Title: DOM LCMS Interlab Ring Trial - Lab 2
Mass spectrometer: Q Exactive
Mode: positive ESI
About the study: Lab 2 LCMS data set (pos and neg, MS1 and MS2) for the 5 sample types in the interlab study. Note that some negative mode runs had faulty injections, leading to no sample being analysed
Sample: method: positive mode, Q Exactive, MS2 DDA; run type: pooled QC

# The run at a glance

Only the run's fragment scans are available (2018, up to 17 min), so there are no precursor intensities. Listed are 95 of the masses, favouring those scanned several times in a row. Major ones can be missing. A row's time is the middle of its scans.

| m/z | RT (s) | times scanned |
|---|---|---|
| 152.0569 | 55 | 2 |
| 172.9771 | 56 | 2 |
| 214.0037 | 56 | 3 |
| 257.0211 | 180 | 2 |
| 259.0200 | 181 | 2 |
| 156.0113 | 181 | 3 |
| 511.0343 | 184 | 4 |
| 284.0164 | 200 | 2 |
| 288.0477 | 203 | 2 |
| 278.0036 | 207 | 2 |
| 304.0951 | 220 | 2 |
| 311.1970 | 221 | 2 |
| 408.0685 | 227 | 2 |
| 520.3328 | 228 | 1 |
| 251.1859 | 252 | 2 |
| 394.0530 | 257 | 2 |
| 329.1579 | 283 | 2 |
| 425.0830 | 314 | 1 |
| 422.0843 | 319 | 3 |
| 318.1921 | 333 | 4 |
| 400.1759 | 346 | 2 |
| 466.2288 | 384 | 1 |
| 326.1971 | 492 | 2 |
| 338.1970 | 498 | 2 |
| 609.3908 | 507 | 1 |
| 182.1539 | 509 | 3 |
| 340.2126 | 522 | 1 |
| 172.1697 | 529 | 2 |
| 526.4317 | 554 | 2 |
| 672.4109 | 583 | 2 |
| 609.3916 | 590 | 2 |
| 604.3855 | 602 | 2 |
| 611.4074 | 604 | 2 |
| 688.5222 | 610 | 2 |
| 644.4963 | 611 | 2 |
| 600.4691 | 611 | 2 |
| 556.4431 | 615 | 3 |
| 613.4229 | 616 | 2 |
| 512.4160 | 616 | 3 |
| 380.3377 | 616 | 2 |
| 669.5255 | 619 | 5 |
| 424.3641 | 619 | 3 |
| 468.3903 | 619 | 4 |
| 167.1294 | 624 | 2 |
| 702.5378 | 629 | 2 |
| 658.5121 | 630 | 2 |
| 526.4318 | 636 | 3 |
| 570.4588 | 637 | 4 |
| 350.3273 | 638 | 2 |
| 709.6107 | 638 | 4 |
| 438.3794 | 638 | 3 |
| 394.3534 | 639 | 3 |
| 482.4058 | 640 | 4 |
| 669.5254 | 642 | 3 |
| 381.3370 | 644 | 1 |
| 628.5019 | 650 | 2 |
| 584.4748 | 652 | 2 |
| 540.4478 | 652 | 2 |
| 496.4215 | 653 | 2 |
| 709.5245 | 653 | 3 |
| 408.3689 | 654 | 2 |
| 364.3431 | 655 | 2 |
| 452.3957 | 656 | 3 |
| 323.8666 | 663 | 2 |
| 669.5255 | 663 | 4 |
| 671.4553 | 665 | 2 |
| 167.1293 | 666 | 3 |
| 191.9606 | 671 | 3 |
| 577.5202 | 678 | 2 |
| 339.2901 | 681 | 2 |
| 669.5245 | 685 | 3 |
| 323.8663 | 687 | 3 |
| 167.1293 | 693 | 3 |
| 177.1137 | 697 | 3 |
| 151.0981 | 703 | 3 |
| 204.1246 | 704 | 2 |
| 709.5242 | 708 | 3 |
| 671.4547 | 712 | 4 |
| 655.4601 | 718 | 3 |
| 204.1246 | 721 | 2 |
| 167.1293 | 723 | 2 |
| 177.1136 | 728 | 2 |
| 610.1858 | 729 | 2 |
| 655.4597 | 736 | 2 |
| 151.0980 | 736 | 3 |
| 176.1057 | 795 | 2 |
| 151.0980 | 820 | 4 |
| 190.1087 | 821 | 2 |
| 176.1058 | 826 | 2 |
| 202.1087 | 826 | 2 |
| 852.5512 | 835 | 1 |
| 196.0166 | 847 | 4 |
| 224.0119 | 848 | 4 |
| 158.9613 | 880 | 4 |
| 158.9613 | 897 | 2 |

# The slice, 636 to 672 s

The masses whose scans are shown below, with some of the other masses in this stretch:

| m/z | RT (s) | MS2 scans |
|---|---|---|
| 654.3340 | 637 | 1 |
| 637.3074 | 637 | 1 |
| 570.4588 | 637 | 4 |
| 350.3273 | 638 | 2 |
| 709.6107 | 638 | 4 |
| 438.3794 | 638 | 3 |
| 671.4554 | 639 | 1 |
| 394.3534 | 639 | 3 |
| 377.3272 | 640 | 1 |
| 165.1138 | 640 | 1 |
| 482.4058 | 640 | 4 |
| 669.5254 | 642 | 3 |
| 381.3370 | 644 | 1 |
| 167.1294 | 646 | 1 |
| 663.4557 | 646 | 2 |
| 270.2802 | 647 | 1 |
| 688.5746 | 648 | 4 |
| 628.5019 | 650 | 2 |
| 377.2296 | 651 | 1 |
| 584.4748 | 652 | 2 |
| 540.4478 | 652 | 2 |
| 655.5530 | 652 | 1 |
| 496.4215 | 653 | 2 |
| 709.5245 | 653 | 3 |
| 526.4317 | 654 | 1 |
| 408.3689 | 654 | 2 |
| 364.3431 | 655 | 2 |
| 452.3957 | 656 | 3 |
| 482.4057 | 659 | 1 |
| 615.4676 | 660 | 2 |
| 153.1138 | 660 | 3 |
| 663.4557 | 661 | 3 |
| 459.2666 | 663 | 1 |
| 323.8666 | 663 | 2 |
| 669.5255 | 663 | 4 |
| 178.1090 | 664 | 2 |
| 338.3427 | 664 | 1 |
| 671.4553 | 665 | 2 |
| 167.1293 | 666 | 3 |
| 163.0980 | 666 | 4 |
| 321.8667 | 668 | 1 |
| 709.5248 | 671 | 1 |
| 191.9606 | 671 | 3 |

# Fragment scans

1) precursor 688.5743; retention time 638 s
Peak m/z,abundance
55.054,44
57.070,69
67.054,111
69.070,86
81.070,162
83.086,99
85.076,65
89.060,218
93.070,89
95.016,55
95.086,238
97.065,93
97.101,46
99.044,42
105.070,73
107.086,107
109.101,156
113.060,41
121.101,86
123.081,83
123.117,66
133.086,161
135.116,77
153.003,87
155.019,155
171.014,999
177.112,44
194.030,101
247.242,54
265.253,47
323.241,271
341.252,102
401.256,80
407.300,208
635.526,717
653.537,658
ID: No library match. Formula: undetermined. Mass differences fit H2O + NH3 to 653.537. Fragments with one fitting formula: 133.086 C6H13O3+, 109.101 C8H13+, 95.086 C7H11+, 89.060 C4H9O2+, 81.070 C6H9+.

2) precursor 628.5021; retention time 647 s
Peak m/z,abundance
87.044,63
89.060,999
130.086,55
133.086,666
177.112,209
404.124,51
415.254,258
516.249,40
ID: Ion C32H70NO10+, likely [M+NH4]+ of C32H66O10; structure open. Class: Organooxygen compounds.
Candidates for C32H66O10 [M+NH4]+, with the chance of each:
CCCCCCCCCCCCCCOCCOCCOCCOCCOCCOCCOCCOCCOCCO (50%)
not listed (50%)

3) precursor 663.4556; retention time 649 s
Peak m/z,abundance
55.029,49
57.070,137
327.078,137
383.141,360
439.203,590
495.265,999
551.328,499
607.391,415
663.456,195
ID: Ion formula C42H64O4P+; adduct and structure open. Class: Organic phosphoric acids and derivatives.

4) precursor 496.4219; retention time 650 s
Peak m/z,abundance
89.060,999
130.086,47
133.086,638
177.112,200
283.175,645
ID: Ion C26H58NO7+, likely [M+NH4]+ of C26H54O7; structure open. Class: Organooxygen compounds.

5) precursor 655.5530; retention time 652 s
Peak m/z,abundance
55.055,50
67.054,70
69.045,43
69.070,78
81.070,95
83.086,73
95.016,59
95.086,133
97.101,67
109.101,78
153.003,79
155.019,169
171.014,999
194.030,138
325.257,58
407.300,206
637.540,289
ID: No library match. Formula: undetermined. Fragments with one fitting formula: 109.101 C8H13+, 95.086 C7H11+, 83.086 C6H11+, 81.070 C6H9+, 69.070 C5H9+.

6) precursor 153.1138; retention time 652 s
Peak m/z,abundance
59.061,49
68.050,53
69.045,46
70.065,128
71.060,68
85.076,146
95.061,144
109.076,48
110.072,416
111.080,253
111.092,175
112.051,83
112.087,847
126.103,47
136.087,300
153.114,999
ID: Ion formula C7H13N4+; adduct and structure open.

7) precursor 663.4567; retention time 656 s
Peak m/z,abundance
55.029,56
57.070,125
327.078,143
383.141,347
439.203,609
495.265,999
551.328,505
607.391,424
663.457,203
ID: Formula C42H63O4P, ion [M+H]+. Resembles Tris(2,4-di-tert-butylphenyl)phosphate (CC(C)(C)c1ccc(OP(=O)(Oc2ccc(C(C)(C)C)cc2C(C)(C)C)Oc2ccc(C(C)(C)C)cc2C(C)(C)C)c(C(C)(C)C)c1) but not peak for peak; possibly an isomer. Class: Organic phosphoric acids and derivatives.

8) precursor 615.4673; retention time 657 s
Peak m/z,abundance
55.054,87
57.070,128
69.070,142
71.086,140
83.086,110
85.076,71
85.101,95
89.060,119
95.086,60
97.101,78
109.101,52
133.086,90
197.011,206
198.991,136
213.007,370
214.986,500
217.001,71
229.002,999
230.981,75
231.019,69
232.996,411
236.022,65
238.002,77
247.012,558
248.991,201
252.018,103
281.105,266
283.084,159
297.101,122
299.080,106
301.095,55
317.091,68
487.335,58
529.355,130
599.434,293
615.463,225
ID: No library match. Formula: undetermined. Fragments with one fitting formula: 89.060 C4H9O2+, 83.086 C6H11+, 71.086 C5H11+, 69.070 C5H9+, 57.070 C4H9+.

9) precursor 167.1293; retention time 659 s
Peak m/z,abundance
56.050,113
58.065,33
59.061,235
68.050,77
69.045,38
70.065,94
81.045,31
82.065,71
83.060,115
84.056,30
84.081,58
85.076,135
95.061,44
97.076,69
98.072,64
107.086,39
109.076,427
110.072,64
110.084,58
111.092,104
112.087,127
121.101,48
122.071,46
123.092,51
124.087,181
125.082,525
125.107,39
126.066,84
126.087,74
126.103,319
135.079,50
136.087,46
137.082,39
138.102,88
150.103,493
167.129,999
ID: Assigned product ions: 150.103 C8H12N3+, 126.103 C6H12N3+, 125.082 C5H9N4+, 124.087 C6H10N3+, 109.076 C6H9N2+, 59.061 C2H7N2+. Ion formula C8H15N4+; adduct and structure open.

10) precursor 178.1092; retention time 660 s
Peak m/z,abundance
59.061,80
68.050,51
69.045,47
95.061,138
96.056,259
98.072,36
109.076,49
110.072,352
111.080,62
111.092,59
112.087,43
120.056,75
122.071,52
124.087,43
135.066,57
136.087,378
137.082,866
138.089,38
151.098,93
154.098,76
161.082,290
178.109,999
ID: Ion formula C8H12N5+; adduct and structure open.

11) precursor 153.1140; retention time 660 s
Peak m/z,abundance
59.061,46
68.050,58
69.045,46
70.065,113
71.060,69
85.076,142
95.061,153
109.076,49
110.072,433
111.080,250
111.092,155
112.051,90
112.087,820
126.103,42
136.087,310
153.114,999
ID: Ion formula C7H13N4+; adduct and structure open.

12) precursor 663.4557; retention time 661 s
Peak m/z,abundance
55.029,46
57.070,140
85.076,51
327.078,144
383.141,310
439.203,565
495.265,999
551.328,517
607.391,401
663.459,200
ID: C42H63O4P, [M+H]+: Tris(2,4-di-tert-butylphenyl)phosphate or an isomer (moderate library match). CC(C)(C)c1cc(C(C)(C)C)ccc1OP(=O)(Oc1ccc(C(C)(C)C)cc1C(C)(C)C)Oc1ccc(C(C)(C)C)cc1C(C)(C)C. Class: Organic phosphoric acids and derivatives.

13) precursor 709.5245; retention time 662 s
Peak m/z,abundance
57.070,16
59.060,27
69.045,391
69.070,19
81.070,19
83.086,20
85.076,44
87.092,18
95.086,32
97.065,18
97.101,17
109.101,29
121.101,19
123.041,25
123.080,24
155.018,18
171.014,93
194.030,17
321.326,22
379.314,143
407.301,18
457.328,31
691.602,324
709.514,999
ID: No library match. Formula: undetermined. Fragments with one fitting formula: 109.101 C8H13+, 95.086 C7H11+, 85.076 C4H9N2+, 69.045 C3H5N2+, 59.060 C2H7N2+.

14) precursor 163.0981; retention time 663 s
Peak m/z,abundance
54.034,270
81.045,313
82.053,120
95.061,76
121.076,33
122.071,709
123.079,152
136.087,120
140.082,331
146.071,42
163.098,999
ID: Ion formula C8H11N4+; adduct and structure open.

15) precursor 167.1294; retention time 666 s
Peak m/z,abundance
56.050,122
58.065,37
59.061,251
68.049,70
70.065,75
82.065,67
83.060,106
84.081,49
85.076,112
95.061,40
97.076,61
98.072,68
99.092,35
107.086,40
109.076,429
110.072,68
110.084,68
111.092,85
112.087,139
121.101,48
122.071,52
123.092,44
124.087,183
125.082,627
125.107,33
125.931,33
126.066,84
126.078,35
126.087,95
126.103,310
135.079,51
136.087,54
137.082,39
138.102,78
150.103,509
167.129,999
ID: Fragments: 150.103 C8H12N3+, 125.082 C5H9N4+. Ion formula C8H15N4+; adduct and structure open.

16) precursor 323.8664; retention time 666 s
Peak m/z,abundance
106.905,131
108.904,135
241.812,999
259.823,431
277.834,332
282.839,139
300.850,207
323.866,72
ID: Likely inorganic or metal-containing ion.

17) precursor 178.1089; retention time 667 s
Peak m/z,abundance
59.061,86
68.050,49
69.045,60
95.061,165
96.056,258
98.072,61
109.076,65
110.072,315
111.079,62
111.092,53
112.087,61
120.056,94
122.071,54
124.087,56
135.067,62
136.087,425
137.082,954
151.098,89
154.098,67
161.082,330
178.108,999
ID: Fragments: 161.082 C8H9N4+, 137.082 C6H9N4+, 136.087 C7H10N3+, 110.072 C5H8N3+. Ion formula C8H12N5+; adduct and structure open.

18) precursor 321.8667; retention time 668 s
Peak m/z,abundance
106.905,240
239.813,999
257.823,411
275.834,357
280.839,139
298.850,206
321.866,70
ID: Likely inorganic or metal-containing ion.

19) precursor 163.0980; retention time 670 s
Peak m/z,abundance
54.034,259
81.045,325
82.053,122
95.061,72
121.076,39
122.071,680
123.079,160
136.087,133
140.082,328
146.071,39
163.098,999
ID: Ion formula C8H11N4+; adduct and structure open.

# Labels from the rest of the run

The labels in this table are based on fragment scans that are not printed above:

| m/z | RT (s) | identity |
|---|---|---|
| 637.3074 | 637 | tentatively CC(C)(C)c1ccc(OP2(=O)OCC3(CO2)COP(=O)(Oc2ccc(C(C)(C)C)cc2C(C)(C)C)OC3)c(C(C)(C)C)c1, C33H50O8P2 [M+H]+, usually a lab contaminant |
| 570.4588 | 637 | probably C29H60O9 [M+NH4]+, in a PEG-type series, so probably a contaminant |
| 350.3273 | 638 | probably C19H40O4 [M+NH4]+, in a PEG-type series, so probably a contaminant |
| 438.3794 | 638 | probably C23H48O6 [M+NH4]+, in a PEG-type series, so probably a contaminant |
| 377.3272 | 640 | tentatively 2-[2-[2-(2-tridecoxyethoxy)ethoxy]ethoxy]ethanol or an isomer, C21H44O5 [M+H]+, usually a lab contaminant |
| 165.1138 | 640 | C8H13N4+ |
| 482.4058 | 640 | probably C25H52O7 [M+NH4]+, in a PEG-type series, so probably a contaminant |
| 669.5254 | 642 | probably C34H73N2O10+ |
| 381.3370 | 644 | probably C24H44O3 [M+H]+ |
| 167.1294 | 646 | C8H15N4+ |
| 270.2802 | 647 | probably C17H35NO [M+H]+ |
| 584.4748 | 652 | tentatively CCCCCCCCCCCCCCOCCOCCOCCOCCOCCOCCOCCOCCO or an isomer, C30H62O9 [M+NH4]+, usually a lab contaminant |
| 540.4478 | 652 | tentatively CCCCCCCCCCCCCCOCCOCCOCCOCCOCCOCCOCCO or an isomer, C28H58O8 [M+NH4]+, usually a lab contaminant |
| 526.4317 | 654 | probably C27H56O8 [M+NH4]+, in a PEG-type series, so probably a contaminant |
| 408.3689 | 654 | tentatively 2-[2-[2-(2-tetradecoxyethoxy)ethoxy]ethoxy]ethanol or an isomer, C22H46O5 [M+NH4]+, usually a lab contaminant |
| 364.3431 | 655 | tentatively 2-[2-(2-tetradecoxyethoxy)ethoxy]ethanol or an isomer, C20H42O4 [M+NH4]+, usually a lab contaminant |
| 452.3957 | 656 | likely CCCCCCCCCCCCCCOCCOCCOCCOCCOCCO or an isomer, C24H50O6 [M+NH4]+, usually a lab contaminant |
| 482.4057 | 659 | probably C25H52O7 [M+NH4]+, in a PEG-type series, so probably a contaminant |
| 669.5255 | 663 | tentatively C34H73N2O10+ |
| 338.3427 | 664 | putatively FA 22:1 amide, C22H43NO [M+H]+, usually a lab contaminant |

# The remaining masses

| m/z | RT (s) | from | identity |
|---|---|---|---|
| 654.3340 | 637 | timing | probably [M+NH4]+ of the molecule that gives 637.3074 (C33H50O8P2), usually a lab contaminant |
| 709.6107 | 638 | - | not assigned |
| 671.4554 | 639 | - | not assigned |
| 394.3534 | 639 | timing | probably [M+NH4]+ of the molecule that gives 377.3272 (C21H44O5), usually a lab contaminant |
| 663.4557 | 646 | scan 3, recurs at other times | C42H64O4P+ (perhaps background, or a peak's tail) |
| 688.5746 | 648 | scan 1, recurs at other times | not assigned (perhaps background, or a peak's tail) |
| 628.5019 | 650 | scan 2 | probably C32H66O10 [M+NH4]+, in a PEG-type series, so probably a contaminant |
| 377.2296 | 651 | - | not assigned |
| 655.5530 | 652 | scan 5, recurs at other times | not assigned (perhaps background, or a peak's tail) |
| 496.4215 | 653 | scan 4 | probably C26H54O7 [M+NH4]+, in a PEG-type series, so probably a contaminant |
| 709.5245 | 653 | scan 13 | not assigned |
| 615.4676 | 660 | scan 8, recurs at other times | not assigned (perhaps background, or a peak's tail) |
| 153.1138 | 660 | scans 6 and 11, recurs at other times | C7H13N4+ (perhaps background, or a peak's tail) |
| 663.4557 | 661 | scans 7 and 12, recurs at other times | tentatively Tris(2,4-di-tert-butylphenyl)phosphate or an isomer, C42H63O4P [M+H]+, usually a lab contaminant (perhaps background, or a peak's tail) |
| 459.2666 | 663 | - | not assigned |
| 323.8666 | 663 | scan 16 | probably an inorganic or metal-containing ion |
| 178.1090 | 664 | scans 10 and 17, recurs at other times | C8H12N5+ (perhaps background, or a peak's tail) |
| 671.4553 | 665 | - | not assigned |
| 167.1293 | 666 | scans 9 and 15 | C8H15N4+ |
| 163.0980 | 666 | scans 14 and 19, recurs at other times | C8H11N4+ (perhaps background, or a peak's tail) |
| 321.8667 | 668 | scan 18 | probably an inorganic or metal-containing ion |
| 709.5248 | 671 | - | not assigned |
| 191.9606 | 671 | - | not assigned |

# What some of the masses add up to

- At 637 s, 2 masses probably come from one molecule, tentatively CC(C)(C)c1ccc(OP2(=O)OCC3(CO2)COP(=O)(Oc2ccc(C(C)(C)C)cc2C(C)(C)C)OC3)c(C(C)(C)C)c1 (C33H50O8P2), usually a lab contaminant: 637.3074 [M+H]+ and 654.3340 [M+NH4]+.
- At 640 s, 2 masses probably come from one molecule, tentatively 2-[2-[2-(2-tridecoxyethoxy)ethoxy]ethoxy]ethanol or an isomer (C21H44O5), usually a lab contaminant: 377.3272 [M+H]+ and 394.3534 [M+NH4]+.